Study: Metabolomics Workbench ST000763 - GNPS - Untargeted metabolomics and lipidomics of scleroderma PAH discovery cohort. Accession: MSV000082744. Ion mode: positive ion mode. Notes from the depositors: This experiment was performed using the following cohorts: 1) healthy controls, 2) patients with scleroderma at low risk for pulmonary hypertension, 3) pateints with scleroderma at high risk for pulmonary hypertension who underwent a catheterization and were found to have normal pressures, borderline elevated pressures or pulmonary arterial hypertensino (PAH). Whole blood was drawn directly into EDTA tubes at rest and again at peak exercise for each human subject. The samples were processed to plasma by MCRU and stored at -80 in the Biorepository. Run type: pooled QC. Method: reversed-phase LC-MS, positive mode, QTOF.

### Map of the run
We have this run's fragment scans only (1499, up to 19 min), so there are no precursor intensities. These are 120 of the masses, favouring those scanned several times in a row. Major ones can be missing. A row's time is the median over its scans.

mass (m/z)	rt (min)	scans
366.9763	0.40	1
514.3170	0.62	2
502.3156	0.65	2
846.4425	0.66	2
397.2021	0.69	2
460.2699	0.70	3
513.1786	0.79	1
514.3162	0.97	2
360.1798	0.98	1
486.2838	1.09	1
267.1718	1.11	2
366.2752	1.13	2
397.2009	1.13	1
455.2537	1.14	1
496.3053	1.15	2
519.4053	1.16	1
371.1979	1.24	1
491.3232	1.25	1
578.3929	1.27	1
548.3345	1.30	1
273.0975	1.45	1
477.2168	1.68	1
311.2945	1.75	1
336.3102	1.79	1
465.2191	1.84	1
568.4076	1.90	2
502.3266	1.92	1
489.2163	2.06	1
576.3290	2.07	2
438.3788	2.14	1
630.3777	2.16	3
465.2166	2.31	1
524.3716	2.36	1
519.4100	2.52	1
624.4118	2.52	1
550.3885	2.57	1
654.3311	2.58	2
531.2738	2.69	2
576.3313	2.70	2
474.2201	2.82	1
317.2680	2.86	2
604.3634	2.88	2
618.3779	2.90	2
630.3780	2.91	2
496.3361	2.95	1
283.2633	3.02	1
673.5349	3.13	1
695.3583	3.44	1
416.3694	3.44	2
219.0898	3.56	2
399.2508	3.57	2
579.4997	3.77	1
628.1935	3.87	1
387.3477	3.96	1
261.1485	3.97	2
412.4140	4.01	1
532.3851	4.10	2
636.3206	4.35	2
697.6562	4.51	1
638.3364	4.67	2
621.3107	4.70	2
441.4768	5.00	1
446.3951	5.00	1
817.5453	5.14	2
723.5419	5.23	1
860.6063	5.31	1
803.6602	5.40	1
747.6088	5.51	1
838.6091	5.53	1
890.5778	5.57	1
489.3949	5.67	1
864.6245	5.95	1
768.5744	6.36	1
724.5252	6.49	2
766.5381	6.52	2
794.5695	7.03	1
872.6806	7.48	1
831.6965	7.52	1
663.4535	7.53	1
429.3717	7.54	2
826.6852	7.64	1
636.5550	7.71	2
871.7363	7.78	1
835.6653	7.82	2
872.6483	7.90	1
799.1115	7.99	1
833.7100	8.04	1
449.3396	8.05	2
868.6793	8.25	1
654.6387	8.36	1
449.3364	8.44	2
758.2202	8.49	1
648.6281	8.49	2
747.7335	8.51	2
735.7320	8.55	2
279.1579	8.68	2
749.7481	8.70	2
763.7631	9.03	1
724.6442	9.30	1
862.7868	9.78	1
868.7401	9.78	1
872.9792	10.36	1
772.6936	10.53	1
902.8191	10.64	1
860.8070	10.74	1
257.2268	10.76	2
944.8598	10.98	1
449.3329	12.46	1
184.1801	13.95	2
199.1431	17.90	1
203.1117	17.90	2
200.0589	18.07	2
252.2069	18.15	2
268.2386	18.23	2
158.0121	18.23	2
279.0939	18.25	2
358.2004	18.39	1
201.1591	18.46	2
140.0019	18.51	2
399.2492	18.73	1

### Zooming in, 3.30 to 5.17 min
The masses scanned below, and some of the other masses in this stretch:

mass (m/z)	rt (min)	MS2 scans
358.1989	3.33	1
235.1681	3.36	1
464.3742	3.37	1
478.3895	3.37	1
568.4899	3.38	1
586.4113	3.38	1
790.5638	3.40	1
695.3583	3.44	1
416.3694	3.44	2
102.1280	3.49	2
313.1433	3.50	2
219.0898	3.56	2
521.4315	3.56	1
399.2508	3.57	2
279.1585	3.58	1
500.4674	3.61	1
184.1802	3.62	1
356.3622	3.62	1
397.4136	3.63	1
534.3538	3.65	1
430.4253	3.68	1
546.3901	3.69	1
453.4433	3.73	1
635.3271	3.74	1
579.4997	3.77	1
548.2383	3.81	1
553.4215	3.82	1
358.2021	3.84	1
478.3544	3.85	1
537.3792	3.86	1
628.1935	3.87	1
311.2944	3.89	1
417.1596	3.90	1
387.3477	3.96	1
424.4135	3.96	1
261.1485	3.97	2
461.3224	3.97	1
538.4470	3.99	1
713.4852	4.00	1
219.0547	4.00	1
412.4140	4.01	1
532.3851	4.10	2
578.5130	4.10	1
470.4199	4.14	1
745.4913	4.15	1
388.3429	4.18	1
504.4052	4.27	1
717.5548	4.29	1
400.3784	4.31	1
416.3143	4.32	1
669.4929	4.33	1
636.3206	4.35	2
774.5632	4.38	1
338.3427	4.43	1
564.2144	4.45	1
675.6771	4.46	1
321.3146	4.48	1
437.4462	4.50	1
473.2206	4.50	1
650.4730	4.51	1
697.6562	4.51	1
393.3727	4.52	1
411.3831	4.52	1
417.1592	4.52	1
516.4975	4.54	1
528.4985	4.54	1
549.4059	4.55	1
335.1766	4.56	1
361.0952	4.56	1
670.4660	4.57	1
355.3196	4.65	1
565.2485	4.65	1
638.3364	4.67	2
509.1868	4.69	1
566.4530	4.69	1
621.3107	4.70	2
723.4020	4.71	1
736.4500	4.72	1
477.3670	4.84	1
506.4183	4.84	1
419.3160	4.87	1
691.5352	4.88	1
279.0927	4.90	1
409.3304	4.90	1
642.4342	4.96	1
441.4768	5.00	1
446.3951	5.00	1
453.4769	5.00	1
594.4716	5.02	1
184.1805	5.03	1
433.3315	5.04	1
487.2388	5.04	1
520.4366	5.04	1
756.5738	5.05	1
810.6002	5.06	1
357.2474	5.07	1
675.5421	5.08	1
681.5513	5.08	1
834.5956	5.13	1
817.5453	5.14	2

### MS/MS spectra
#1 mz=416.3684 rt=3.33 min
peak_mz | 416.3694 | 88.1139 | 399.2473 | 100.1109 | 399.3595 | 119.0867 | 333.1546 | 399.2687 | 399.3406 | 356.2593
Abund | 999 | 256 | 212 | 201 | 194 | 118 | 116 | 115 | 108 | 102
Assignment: Losses from the precursor: NH3 to 399.3406. Fragments with one fitting formula: 119.0867 C9H11+.

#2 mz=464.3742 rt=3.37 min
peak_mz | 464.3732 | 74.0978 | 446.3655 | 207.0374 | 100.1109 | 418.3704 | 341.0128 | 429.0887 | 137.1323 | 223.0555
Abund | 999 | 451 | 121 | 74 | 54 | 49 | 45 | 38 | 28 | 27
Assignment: Ion formula probably C28H50NO4+. This scan alone may not settle the call.

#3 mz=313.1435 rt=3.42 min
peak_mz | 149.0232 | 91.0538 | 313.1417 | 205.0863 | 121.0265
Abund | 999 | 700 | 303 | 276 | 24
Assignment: [M+H]+ of C19H20O4; probably Benzyl butyl phthalate, CCCCOC(=O)c1ccccc1C(=O)OCc1ccccc1 or a near isomer. Class: Benzene and substituted derivatives.
Annotated peaks: 91.0538 C7H7+ | 149.0232 C8H5O3+ | 205.0863 C12H13O3+ | 313.1417 precursor
Structure candidates for C19H20O4 [M+H]+, most likely first: Benzyl butyl phthalate, CCCCOC(=O)c1ccccc1C(=O)OCc1ccccc1 (45%) | none of these (55%)

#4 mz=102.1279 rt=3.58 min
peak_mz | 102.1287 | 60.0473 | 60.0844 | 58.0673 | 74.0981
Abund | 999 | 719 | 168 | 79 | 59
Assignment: Ion formula probably C6H16N+.

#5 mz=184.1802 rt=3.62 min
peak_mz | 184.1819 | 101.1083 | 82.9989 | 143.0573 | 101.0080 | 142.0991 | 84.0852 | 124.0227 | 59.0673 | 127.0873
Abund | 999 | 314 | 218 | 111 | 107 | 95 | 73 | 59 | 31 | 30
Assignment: Ion formula probably C10H22N3+. This ion alone may not settle the call.

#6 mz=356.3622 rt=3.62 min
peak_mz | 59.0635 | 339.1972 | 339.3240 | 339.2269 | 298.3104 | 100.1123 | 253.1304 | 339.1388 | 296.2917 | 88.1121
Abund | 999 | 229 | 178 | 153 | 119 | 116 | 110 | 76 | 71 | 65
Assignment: Fragments with one fitting formula: 100.1123 C6H14N+, 88.1121 C5H14N+.

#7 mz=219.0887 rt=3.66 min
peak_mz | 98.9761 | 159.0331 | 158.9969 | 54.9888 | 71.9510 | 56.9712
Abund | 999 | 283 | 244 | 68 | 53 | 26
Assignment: Reads as metal adduct ion.

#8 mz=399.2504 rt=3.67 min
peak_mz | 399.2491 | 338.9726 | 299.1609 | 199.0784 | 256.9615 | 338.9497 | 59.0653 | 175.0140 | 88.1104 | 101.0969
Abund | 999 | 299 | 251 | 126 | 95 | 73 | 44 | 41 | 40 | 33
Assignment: Ion formula probably C18H40O7P+.

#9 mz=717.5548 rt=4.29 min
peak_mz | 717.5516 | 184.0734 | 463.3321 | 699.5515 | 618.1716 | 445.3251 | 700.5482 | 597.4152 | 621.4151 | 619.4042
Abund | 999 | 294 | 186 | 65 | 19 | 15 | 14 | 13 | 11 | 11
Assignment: Candidate ion formulas, none certain: C39H78N2O7P+ 0.14.

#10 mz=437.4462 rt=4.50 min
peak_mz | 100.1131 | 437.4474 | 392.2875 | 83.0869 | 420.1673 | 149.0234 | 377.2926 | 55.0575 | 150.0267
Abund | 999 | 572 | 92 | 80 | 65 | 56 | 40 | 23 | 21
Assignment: C28H57N2O+; most likely C28H56N2O as [M+H]+. No structure assigned.
Annotated peaks: 100.1131 C6H14N+ | 437.4474 precursor

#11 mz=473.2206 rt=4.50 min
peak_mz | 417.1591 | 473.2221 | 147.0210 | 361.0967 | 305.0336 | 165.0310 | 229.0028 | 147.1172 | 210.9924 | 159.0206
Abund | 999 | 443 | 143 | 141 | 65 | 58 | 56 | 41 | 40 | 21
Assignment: Losses from the precursor: C4H8 to 417.1591. Candidate ion formulas, none certain: C23H39O6P2+ 0.13.

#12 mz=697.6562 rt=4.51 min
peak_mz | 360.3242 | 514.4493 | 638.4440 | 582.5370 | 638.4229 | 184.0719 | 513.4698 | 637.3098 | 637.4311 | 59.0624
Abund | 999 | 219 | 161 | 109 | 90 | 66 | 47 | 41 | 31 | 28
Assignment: Ion formula probably C44H86N2NaO2+.

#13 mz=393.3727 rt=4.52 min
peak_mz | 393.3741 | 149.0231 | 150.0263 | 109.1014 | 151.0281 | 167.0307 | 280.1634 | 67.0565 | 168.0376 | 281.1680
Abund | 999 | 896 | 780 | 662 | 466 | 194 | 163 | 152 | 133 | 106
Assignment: Ion formula probably C26H49O2+. This ion alone may not settle the call.

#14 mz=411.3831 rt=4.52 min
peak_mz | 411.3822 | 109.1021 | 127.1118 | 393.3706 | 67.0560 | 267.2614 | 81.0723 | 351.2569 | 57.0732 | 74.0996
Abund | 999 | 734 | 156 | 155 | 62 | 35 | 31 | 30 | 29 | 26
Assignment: Ion formula probably C26H51O3+. This scan alone may not settle the call.
Annotated peaks: 109.1021 C8H13+ | 127.1118 C8H15O+ | 393.3706 C26H49O2+ loss of H2O | 411.3822 precursor
Structure candidates for C26H50O3 [M+H]+, most likely first: 4-(oxolan-2-yl)butan-2-yl octadecanoate, CCCCCCCCCCCCCCCCCC(=O)OC(C)CCC1CCCO1 (9%) | octyl (Z,12R)-12-hydroxyoctadec-9-enoate, CCCCCCCCOC(=O)CCCCCCCC=CCC(O)CCCCCC (6%) | none of these (85%)

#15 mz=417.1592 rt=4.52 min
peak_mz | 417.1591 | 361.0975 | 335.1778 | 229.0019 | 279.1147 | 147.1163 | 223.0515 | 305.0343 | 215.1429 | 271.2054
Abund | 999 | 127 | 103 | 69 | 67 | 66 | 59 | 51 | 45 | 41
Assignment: [M+H]+ of C19H30O6P2; best candidate, uncertain: CC(C)(C)c1ccc(OP2OCC3(COP(O)OC3)CO2)c(C(C)(C)C)c1.
Annotated peaks: 147.1163 C11H15+ | 215.1429 C15H19O+ | 223.0515 C11H12O3P+ | 229.0019 C5H11O6P2+ | 279.1147 C15H20O3P+ | 305.0343 C11H15O6P2+ | 335.1778 C19H28O3P+ loss of H3O3P | 361.0975 C15H23O6P2+ loss of C4H8 | 417.1591 precursor
Structure candidates for C19H30O6P2 [M+H]+, most likely first: CC(C)(C)c1ccc(OP2OCC3(COP(O)OC3)CO2)c(C(C)(C)C)c1 (53%) | none of these (47%)

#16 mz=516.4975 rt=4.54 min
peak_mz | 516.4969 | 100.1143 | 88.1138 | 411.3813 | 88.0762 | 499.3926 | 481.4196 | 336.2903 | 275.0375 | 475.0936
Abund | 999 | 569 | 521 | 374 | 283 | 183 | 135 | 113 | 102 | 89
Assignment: Ion formula probably C31H66NO4+. This scan alone may not settle the call.

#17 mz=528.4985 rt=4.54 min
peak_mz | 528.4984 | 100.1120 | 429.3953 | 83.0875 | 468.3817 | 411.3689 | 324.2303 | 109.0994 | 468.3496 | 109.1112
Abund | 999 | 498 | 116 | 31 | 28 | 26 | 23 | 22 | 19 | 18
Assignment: Fragments with one fitting formula: 100.1120 C6H14N+. Candidate ion formulas, none certain: C32H66NO4+ 0.76.

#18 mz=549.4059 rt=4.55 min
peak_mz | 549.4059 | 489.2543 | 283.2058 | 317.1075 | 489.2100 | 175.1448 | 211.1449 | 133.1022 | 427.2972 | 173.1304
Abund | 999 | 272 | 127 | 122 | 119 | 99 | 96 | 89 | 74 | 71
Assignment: Fragments with one fitting formula: 133.1022 C10H13+.

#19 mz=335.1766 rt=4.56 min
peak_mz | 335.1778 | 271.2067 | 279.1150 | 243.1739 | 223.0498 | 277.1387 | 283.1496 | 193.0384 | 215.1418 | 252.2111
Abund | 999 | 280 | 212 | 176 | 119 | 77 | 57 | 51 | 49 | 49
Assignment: Ion formula probably C19H28O3P+. May be an in-source fragment.

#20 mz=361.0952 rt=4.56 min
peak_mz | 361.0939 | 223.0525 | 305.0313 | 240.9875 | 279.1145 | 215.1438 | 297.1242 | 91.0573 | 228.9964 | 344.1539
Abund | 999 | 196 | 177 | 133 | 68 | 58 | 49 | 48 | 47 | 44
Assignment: Ion formula probably C15H23O6P2+. May be an in-source fragment.

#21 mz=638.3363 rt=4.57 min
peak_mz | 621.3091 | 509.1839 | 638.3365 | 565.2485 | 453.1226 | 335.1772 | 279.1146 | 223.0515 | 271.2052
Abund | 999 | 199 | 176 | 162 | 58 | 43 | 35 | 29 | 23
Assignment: Ion formula probably C33H54NO7P2+.
Annotated peaks: 453.1226 C21H27O7P2+ | 509.1839 C25H35O7P2+ | 565.2485 C29H43O7P2+ loss of C4H11N | 621.3091 C33H51O7P2+ loss of NH3 | 638.3365 precursor
Structure candidates for C33H50O7P2 [M+NH4]+, most likely first: CC(C)(C)c1ccc(OP2OCC3(CO2)COP(=O)(Oc2ccc(C(C)(C)C)cc2C(C)(C)C)OC3)c(C(C)(C)C)c1 (39%) | none of these (61%)

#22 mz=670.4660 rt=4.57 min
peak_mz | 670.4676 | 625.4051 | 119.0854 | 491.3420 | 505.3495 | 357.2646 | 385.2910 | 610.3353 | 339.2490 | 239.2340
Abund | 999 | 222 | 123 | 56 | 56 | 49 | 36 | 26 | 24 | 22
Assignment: Losses from the precursor: C2H7N to 625.4051. Fragments with one fitting formula: 119.0854 C9H11+.

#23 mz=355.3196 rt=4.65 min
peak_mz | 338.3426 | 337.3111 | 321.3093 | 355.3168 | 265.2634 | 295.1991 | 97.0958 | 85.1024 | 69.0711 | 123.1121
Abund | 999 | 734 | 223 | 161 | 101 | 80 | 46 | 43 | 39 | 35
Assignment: Ion formula probably C22H43O3+. This scan alone may not settle the call.

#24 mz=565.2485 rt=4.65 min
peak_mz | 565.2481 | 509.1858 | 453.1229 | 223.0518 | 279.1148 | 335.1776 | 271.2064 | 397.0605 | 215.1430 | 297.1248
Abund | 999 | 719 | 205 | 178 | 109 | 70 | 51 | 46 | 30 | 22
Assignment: Ion formula probably C29H43O7P2+.
Annotated peaks: 215.1430 C15H19O+ | 223.0518 C11H12O3P+ | 271.2064 C19H27O+ | 279.1148 C15H20O3P+ | 397.0605 C17H19O7P2+ | 453.1229 C21H27O7P2+ | 509.1858 C25H35O7P2+ loss of C4H8 | 565.2481 precursor

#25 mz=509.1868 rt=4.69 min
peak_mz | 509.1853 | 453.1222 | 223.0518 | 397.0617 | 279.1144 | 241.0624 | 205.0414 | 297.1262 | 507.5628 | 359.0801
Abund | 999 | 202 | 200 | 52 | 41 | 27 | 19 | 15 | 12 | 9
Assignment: Reads as metal adduct ion.

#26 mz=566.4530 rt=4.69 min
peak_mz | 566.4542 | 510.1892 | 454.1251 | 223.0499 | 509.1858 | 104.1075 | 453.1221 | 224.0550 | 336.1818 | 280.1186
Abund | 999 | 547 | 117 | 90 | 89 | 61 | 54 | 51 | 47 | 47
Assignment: Ion formula probably C30H65NO6P+.

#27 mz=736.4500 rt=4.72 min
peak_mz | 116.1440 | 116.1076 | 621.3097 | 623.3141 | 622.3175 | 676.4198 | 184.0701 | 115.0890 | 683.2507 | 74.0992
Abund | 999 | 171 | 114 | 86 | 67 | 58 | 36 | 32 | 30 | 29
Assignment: Fragments with one fitting formula: 116.1440 C7H18N+, 116.1076 C6H14NO+.

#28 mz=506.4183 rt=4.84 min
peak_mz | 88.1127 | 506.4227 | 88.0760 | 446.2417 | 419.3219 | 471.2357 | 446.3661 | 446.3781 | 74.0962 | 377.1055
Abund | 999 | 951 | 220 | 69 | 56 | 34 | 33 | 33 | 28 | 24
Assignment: Fragments with one fitting formula: 88.1127 C5H14N+, 88.0760 C4H10NO+. Candidate ion formulas, none certain: C31H56NO4+ 0.36.

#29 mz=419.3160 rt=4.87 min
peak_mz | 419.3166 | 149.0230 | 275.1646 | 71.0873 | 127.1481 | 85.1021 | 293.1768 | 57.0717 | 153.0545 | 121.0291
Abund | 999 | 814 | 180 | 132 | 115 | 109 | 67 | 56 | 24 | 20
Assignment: [M+H]+ of C26H42O4; probably Diisononyl phthalate, CC(C)CCCCCCOC(=O)c1ccccc1C(=O)OCCCCCCC(C)C or a near isomer. Class: Benzene and substituted derivatives.
Annotated peaks: 85.1021 C6H13+ | 127.1481 C9H19+ | 149.0230 C8H5O3+ | 275.1646 C17H23O3+ | 293.1768 C17H25O4+ | 419.3166 precursor

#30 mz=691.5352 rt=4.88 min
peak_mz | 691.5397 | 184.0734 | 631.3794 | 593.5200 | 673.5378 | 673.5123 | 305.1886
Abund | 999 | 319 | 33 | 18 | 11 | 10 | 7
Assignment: Tentatively the lipid SM 32:1;O3 (C37H75N2O7P, [M+H]+). This scan alone may not settle the call.
Annotated peaks: 184.0734 C5H15NO4P+ | 691.5397 precursor

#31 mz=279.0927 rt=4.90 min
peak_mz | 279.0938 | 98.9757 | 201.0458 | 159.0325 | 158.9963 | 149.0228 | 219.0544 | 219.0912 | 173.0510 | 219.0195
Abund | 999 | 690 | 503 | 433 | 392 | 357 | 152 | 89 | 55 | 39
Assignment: Ion formula C18H16OP+; adduct and structure open. Some main peaks are unassigned, so the spectrum may be mixed.

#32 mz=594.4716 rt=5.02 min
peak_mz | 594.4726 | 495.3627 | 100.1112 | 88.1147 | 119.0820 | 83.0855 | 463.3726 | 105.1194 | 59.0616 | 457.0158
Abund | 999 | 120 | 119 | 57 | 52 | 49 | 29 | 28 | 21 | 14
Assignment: Fragments with one fitting formula: 100.1112 C6H14N+, 83.0855 C6H11+, 59.0616 C2H7N2+.

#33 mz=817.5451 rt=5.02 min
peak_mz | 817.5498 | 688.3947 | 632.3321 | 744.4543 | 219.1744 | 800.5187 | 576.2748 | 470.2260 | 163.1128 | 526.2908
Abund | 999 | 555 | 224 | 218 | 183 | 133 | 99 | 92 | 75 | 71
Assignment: Ion formula probably C48H73N4O7+. This scan alone may not settle the call.
Annotated peaks: 163.1128 C11H15O+ | 219.1744 C15H23O+ | 470.2260 C25H32N3O6+ | 526.2908 C29H40N3O6+ | 576.2748 C32H38N3O7+ | 632.3321 C36H46N3O7+ | 688.3947 C40H54N3O7+ | 744.4543 C44H62N3O7+ loss of C4H11N | 800.5187 C48H70N3O7+ loss of NH3 | 817.5498 precursor

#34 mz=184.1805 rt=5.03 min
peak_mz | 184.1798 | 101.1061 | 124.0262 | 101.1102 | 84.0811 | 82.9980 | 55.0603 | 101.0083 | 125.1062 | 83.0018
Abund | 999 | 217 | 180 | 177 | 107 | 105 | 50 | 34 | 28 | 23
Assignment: Ion formula probably C10H22N3+. This ion alone may not settle the call.

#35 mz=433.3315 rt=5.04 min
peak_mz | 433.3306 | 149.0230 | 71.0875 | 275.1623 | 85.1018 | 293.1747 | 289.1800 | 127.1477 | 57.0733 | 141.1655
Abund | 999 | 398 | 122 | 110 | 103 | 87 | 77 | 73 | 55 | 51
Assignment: Ion formula C27H45O4+; adduct and structure open. This scan alone may not settle the call.
Annotated peaks: 85.1018 C6H13+ | 127.1477 C9H19+ | 149.0230 C8H5O3+ | 289.1800 C18H25O3+ | 293.1747 C17H25O4+ | 433.3306 precursor

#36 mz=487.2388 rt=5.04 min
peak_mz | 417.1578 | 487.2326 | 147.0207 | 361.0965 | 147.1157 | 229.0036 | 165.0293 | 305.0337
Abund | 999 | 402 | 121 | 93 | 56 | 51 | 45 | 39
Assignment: C24H41O6P2+; most likely C24H40O6P2 as [M+H]+. No structure assigned.
Annotated peaks: 147.0207 C5H8O3P+ | 361.0965 C15H23O6P2+ | 417.1578 C19H31O6P2+ loss of C5H10 | 487.2326 precursor
Structure candidates for C24H40O6P2 [M+H]+, most likely first: CC(C)(C)COP1OCC2(CO1)COP(Oc1ccc(C(C)(C)C)cc1C(C)(C)C)OC2 (in silico) (20%) | none of these (80%)

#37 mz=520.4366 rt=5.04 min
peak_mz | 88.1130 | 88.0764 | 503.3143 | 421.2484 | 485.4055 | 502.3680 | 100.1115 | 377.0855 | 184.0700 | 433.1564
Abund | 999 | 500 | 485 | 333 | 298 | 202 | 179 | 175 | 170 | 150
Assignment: Fragments with one fitting formula: 100.1115 C6H14N+, 88.1130 C5H14N+, 88.0764 C4H10NO+.

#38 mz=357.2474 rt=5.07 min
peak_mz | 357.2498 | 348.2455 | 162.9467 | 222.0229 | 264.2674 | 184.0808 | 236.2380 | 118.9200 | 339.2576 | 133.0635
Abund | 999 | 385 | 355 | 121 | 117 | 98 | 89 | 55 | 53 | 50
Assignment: No confident match or formula.

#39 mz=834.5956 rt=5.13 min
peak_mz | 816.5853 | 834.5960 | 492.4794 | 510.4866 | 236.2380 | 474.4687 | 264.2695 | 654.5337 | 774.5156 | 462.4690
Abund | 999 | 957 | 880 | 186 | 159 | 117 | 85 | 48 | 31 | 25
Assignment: Tentatively the lipid Hex2Cer 32:1;O2 (C44H83NO13, [M+H]+).
Annotated peaks: 236.2380 C16H30N+ | 264.2695 C18H34N+ | 474.4687 C32H60NO+ | 492.4794 C32H62NO2+ | 510.4866 C32H64NO3+ | 654.5337 C38H72NO7+ | 816.5853 C44H82NO12+ loss of H2O | 834.5960 precursor

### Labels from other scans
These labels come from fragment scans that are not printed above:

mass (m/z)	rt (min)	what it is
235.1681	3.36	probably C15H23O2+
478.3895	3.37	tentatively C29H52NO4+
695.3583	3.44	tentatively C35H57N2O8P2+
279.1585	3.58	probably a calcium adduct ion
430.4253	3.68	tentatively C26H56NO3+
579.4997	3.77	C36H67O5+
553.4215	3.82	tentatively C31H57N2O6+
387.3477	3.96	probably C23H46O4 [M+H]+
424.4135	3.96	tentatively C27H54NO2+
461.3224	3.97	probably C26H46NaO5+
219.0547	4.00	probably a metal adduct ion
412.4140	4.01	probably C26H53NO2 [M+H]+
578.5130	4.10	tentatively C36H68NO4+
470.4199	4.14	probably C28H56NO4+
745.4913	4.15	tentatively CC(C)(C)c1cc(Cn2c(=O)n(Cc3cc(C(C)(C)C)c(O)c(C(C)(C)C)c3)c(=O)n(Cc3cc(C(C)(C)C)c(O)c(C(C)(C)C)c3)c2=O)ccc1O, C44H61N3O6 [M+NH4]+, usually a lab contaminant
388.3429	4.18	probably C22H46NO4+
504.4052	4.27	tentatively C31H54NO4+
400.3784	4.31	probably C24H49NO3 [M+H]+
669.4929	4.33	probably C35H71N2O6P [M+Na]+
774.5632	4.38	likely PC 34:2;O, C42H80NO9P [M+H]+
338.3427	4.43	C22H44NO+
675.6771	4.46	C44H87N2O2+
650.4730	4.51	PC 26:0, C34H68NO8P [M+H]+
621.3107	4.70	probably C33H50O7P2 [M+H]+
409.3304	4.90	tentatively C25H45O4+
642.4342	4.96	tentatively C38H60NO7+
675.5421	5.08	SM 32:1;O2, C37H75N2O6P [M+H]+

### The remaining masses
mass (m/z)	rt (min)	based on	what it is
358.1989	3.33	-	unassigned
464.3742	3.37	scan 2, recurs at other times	tentatively C28H50NO4+ (perhaps background, or a peak's tail)
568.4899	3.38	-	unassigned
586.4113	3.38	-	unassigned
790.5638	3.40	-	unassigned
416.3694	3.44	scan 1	unassigned
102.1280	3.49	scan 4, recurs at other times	tentatively C6H16N+ (perhaps background, or a peak's tail)
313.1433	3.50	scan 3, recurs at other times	likely Benzyl butyl phthalate or an isomer, C19H20O4 [M+H]+, usually a lab contaminant (perhaps background, or a peak's tail)
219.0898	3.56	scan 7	probably a metal adduct ion
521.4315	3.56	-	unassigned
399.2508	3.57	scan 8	tentatively C18H40O7P+
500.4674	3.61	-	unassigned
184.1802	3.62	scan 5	tentatively C10H22N3+
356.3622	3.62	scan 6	unassigned
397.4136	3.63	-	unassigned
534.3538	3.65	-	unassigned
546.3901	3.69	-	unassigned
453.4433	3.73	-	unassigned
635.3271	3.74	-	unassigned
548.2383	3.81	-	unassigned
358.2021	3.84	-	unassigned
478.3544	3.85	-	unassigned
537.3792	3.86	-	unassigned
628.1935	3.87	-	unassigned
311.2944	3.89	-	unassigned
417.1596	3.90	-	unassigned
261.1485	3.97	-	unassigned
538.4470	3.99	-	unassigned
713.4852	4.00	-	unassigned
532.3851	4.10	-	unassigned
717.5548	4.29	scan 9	unassigned
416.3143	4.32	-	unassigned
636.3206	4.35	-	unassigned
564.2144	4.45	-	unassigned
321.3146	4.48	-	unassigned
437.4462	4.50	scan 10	probably C28H56N2O [M+H]+
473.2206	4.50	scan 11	unassigned
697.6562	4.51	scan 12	tentatively C44H86N2NaO2+
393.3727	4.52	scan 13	tentatively C26H49O2+
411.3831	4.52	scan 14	tentatively C26H51O3+
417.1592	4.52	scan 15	tentatively CC(C)(C)c1ccc(OP2OCC3(COP(O)OC3)CO2)c(C(C)(C)C)c1, C19H30O6P2 [M+H]+, usually a lab contaminant
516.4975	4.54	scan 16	tentatively C31H66NO4+
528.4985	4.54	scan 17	unassigned
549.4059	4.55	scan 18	unassigned
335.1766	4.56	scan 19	tentatively C19H28O3P+
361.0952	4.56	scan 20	tentatively C15H23O6P2+
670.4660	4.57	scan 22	unassigned
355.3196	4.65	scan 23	tentatively C22H43O3+
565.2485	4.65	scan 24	tentatively C29H43O7P2+
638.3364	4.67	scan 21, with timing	probably [M+NH4]+ of the molecule that gives 621.3107 (C33H50O7P2)
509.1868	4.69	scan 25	probably a metal adduct ion
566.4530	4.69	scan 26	tentatively C30H65NO6P+
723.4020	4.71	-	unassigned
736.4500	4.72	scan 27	unassigned
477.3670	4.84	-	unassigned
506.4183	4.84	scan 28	unassigned
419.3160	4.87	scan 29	likely Diisononyl phthalate or an isomer, C26H42O4 [M+H]+, usually a lab contaminant
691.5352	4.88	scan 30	tentatively SM 32:1;O3, C37H75N2O7P [M+H]+
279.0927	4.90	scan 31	probably C18H16OP+ (the spectrum may be mixed)
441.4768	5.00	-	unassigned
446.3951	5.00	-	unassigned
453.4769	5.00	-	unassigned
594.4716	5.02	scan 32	unassigned
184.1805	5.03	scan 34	tentatively C10H22N3+
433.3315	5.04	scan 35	probably C27H45O4+
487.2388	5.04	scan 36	probably C24H40O6P2 [M+H]+
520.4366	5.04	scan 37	unassigned
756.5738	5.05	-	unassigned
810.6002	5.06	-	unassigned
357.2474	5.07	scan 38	unassigned
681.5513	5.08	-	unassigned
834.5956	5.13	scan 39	tentatively Hex2Cer 32:1;O2, C44H83NO13 [M+H]+
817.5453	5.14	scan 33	tentatively C48H73N4O7+

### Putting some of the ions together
- At 4.70 min, 2 masses probably come from one molecule, C33H50O7P2: 621.3107 [M+H]+ and 638.3364 [M+NH4]+.